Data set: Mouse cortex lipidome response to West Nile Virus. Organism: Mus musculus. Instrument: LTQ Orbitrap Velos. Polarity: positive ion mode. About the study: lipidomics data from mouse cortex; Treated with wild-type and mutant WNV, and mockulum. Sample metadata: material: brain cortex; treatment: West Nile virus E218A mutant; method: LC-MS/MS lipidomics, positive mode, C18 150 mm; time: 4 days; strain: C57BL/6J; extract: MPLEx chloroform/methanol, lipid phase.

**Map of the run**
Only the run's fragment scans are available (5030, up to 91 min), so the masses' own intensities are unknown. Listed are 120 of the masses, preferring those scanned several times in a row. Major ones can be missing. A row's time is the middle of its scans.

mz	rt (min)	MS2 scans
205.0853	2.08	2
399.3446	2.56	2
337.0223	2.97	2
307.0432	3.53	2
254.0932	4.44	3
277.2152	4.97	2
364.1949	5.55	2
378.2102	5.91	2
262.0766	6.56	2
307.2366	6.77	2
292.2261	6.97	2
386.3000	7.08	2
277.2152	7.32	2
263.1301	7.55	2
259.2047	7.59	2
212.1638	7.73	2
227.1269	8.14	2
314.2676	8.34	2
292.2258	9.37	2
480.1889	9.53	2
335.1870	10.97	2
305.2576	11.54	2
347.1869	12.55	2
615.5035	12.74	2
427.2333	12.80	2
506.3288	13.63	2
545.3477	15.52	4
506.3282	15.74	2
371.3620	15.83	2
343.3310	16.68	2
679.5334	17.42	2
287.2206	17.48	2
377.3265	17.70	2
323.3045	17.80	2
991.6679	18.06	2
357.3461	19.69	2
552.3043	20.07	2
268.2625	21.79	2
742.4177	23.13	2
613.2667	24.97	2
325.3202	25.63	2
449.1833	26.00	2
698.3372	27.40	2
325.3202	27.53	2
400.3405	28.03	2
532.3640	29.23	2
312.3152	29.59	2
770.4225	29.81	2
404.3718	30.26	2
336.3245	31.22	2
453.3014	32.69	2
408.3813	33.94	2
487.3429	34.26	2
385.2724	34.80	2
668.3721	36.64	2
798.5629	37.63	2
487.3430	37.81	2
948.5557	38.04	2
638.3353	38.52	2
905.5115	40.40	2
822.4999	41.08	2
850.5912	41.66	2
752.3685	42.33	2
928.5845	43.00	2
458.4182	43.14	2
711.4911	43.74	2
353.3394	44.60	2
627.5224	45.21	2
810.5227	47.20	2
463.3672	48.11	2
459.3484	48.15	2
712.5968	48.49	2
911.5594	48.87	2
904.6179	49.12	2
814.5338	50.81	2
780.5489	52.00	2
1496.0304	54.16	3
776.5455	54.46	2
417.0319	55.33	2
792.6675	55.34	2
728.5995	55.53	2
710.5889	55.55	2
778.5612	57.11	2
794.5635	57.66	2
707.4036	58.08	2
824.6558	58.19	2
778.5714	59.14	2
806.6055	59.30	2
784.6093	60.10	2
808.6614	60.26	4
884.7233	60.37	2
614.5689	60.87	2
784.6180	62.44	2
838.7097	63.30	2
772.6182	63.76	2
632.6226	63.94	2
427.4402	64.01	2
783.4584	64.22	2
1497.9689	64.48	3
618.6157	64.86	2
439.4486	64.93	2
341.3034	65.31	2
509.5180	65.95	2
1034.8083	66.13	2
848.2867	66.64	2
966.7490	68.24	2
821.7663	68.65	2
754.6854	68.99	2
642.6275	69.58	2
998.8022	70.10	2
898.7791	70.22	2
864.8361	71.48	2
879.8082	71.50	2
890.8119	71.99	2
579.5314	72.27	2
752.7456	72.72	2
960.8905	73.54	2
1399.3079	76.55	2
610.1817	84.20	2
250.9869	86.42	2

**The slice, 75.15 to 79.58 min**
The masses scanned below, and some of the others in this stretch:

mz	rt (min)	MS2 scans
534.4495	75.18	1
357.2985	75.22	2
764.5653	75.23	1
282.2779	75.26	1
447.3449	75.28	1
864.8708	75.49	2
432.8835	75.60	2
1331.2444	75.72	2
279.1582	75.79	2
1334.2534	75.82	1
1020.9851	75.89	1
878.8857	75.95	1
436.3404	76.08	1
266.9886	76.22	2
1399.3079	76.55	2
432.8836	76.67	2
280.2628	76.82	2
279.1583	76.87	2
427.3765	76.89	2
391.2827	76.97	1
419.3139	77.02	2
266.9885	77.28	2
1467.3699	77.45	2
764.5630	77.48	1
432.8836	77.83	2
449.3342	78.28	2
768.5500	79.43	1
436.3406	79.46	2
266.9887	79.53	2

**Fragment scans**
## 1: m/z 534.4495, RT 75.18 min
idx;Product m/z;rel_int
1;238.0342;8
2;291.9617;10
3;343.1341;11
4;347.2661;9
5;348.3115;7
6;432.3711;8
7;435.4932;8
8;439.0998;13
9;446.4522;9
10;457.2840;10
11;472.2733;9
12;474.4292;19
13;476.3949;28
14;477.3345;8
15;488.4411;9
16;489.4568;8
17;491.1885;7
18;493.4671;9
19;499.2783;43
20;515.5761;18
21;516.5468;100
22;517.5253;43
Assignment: Tentative composition C33H60NO4+. This scan alone may not settle the call. Some main peaks are unassigned, so the spectrum may be mixed.

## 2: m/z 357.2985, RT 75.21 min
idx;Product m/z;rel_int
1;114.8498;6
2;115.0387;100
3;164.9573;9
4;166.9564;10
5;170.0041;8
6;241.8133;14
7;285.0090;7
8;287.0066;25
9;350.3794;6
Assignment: [M+H]+ of C21H40O4; a weak lead is Dihexyl nonanedioate, CCCCCCOC(=O)CCCCCCCC(=O)OCCCCCC or something close to it. Likely class: Fatty Acyls.
Peaks: 115.0387: C5H7O3+

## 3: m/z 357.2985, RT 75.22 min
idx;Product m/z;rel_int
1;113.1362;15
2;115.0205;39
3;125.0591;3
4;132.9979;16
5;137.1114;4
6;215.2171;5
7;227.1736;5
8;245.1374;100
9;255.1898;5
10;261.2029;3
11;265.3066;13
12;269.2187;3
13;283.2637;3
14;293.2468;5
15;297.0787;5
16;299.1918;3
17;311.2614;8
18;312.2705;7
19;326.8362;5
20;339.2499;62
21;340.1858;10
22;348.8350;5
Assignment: Tentative composition C21H41O4+. Some main peaks are unassigned, so the spectrum may be mixed.

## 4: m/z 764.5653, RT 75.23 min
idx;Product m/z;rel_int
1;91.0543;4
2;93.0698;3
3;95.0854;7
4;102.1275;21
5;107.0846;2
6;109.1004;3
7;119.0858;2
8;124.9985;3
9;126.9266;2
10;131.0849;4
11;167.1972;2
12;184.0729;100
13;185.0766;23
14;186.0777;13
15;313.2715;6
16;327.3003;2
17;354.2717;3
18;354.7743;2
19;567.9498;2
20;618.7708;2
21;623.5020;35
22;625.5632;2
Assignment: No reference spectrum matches. No confident formula. Low-mass fragments fit 102.1275 C6H16N+, 95.0854 C7H11+.

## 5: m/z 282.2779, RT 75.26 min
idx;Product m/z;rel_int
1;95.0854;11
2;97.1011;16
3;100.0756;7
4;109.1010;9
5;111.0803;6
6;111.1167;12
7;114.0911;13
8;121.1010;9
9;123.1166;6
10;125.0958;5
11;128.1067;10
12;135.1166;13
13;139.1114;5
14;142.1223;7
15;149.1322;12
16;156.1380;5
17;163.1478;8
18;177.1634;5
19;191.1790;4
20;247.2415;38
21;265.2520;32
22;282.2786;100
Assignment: A weak lead: FA 18:1 amide, C18H35NO, [M+H]+.
Peaks: 282.2786: C18H36NO+ (precursor); 265.2520: C18H33O+; 247.2415: C18H31+; 156.1380: C9H18NO+; 149.1322: C11H17+; 142.1223: C8H16NO+; 139.1114: C9H15O+; 135.1166: C10H15+; 128.1067: C7H14NO+; 125.0958: C8H13O+; 123.1166: C9H15+; 121.1010: C9H13+; 114.0911: C6H12NO+; 111.1167: C8H15+; 111.0803: C7H11O+; 109.1010: C8H13+; 100.0756: C5H10NO+; 97.1011: C7H13+; 95.0854: C7H11+

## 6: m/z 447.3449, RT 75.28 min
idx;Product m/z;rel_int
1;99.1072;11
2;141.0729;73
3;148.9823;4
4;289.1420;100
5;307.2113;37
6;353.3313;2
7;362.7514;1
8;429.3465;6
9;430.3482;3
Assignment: Tentative composition C28H47O4+. Some main peaks are unassigned, so the spectrum may be mixed.

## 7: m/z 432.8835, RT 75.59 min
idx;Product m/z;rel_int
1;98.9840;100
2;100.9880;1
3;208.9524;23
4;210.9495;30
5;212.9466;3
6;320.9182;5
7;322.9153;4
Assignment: Likely inorganic or metal-containing ion.

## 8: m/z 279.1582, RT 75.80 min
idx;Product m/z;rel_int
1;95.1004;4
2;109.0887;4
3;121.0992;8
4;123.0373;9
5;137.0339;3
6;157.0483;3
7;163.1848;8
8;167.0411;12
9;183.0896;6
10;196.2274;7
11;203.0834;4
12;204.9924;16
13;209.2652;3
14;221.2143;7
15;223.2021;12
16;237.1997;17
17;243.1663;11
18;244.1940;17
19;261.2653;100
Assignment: The ion is C16H23O4+. This scan alone may not settle the call. Some main peaks are unassigned, so the spectrum may be mixed.

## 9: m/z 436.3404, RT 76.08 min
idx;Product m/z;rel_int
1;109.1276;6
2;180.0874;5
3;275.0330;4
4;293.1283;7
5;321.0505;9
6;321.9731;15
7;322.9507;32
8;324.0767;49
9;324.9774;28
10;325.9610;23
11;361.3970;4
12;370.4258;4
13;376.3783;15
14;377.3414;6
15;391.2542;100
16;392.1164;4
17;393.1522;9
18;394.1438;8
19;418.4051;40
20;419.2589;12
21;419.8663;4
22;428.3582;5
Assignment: Tentative composition C26H46NO4+. Some main peaks are unassigned, so the spectrum may be mixed.

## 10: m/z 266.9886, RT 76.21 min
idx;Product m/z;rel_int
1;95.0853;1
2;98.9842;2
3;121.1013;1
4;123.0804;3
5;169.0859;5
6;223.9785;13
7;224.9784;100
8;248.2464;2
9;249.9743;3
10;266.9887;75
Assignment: Likely inorganic or metal-containing ion.

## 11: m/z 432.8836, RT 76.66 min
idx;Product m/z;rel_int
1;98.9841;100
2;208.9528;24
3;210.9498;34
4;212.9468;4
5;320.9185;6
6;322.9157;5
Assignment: Likely inorganic or metal-containing ion.

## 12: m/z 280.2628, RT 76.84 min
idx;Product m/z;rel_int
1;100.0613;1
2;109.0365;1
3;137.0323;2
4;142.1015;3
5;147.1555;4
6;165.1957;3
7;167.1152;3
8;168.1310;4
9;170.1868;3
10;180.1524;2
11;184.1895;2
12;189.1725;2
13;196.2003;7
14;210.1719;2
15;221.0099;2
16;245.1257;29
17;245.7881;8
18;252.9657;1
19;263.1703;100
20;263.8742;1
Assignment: The ion is C18H34NO+. This scan alone may not settle the call. Some main peaks are unassigned, so the spectrum may be mixed.

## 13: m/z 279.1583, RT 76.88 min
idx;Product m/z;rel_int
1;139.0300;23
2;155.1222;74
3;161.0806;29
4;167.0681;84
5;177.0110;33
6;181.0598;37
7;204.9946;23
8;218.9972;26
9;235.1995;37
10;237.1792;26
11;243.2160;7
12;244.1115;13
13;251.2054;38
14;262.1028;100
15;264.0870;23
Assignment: The ion is C16H23O4+. This scan alone may not settle the call. Some main peaks are unassigned, so the spectrum may be mixed.

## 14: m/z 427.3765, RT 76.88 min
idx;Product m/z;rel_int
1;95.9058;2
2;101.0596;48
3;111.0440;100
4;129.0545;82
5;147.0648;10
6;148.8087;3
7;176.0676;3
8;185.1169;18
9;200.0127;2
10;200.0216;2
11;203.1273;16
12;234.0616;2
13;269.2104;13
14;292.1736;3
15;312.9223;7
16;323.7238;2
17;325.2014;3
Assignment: Likely formula C26H50O4 ([M+H]+, ion C26H51O4+). Likely class: Fatty Acyls.
Ranked candidates for C26H50O4 [M+H]+: bis(8-methylnonyl) hexanedioate, CC(C)CCCCCCCOC(=O)CCCCC(=O)OCCCCCCCC(C)C (0.21); didecyl hexanedioate, CCCCCCCCCCOC(=O)CCCCC(=O)OCCCCCCCCCC (0.08); bis(5-methyl-2-propan-2-ylhexyl) hexanedioate, CC(C)CCC(COC(=O)CCCCC(=O)OCC(CCC(C)C)C(C)C)C(C)C (0.03); other (0.68)
Peaks: 269.2104: C16H29O3+; 203.1273: C10H19O4+; 185.1169: C10H17O3+; 147.0648: C6H11O4+; 129.0545: C6H9O3+; 111.0440: C6H7O2+; 101.0596: C5H9O2+

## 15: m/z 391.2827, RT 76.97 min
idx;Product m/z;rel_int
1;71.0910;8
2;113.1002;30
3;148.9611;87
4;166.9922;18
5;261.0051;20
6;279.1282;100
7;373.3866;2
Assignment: Tentative composition C24H39O4+. Some main peaks are unassigned, so the spectrum may be mixed.

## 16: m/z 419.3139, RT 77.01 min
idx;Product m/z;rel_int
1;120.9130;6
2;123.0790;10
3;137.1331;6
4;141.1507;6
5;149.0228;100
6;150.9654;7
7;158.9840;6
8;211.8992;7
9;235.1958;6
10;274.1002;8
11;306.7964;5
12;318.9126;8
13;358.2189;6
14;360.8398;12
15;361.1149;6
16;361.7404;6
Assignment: Tentative composition C26H43O4+. Likely class: Benzene and substituted derivatives.
Peaks: 149.0228: C8H5O3+; 137.1331: C10H17+

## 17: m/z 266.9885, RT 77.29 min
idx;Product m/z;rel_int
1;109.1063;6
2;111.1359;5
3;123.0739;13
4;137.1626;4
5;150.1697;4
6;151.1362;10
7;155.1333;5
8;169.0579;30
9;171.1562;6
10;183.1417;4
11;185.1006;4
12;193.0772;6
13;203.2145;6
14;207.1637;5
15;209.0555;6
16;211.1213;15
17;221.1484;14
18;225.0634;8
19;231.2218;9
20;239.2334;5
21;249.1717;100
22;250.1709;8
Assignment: Likely inorganic or metal-containing ion. This scan alone may not settle the call.

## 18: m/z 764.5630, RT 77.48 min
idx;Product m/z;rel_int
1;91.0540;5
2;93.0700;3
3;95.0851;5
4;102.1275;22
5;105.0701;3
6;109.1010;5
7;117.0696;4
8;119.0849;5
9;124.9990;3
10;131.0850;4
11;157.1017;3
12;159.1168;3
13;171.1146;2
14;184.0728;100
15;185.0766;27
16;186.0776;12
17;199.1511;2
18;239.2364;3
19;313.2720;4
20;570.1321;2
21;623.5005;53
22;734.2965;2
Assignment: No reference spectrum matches. No confident formula. Low-mass fragments fit 109.1010 C8H13+, 102.1275 C6H16N+, 95.0851 C7H11+.

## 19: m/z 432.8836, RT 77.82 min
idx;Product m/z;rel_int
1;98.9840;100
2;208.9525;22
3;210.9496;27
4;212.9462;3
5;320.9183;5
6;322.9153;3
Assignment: Likely inorganic or metal-containing ion.

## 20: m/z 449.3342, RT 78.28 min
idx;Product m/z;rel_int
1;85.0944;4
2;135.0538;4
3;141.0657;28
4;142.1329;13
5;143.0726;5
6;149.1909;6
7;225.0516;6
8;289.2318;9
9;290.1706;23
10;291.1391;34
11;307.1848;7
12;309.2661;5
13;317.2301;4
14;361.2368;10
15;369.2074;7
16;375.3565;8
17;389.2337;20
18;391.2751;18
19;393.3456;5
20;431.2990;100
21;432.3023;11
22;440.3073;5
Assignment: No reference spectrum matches. No confident formula. Low-mass fragments fit 142.1329 C7H16N3+, 141.0657 C6H9N2O2+.

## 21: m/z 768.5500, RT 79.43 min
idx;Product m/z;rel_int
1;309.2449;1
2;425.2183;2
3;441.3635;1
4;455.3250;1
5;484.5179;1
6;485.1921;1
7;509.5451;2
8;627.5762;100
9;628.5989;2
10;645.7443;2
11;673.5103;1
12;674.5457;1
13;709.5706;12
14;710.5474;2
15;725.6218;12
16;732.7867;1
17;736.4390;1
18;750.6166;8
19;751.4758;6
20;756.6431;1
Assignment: Tentative composition C43H79NO8P+. This scan alone may not settle the call.

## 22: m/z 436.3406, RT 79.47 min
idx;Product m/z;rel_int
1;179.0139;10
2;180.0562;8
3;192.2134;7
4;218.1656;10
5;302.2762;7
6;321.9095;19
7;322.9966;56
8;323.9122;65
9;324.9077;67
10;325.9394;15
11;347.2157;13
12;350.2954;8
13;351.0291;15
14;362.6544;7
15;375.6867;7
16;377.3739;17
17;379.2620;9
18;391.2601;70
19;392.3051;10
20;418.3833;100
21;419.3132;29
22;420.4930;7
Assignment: Tentative composition C26H46NO4+. Some main peaks are unassigned, so the spectrum may be mixed.

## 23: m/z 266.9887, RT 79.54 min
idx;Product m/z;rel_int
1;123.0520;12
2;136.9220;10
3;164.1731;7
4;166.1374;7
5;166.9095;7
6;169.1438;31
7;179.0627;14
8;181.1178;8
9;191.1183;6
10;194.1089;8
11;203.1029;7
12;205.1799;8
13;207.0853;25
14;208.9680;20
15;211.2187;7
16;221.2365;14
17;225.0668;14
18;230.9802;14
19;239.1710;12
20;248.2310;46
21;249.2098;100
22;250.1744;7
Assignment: Likely inorganic or metal-containing ion. This scan alone may not settle the call.

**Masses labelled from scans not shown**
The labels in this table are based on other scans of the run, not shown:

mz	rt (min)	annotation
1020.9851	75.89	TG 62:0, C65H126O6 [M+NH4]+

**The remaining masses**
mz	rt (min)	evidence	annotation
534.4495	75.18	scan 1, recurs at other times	tentatively C33H60NO4+ (the spectrum may be mixed) (perhaps background, or a peak's tail)
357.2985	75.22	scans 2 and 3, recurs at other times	tentatively Dihexyl nonanedioate or an isomer, C21H40O4 [M+H]+, usually a lab contaminant (perhaps background, or a peak's tail)
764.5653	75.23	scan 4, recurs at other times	unknown (perhaps background, or a peak's tail)
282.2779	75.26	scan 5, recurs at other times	tentatively FA 18:1 amide, C18H35NO [M+H]+, usually a lab contaminant (perhaps background, or a peak's tail)
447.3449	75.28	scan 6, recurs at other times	tentatively C28H47O4+ (the spectrum may be mixed) (perhaps background, or a peak's tail)
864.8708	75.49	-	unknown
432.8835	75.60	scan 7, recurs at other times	probably an inorganic or metal-containing ion (perhaps background, or a peak's tail)
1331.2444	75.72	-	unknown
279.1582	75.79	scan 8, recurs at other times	probably C16H23O4+ (the spectrum may be mixed) (perhaps background, or a peak's tail)
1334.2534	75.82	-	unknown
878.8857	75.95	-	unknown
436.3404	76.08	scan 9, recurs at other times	tentatively C26H46NO4+ (the spectrum may be mixed) (perhaps background, or a peak's tail)
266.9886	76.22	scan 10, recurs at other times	probably an inorganic or metal-containing ion (perhaps background, or a peak's tail)
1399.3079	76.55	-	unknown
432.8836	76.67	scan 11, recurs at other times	probably an inorganic or metal-containing ion (perhaps background, or a peak's tail)
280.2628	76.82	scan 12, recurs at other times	probably C18H34NO+ (the spectrum may be mixed) (perhaps background, or a peak's tail)
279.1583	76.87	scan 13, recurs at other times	probably C16H23O4+ (the spectrum may be mixed) (perhaps background, or a peak's tail)
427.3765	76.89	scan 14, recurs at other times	probably C26H50O4 [M+H]+ (perhaps background, or a peak's tail)
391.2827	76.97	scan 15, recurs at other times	tentatively C24H39O4+ (the spectrum may be mixed) (perhaps background, or a peak's tail)
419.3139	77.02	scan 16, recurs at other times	tentatively C26H43O4+ (perhaps background, or a peak's tail)
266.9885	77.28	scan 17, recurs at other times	probably an inorganic or metal-containing ion (perhaps background, or a peak's tail)
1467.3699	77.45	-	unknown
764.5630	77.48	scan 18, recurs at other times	unknown (perhaps background, or a peak's tail)
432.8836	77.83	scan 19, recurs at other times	probably an inorganic or metal-containing ion (perhaps background, or a peak's tail)
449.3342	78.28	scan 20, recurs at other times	unknown (perhaps background, or a peak's tail)
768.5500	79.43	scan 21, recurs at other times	tentatively C43H79NO8P+ (perhaps background, or a peak's tail)
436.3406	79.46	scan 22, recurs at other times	tentatively C26H46NO4+ (the spectrum may be mixed) (perhaps background, or a peak's tail)
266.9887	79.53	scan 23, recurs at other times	probably an inorganic or metal-containing ion (perhaps background, or a peak's tail)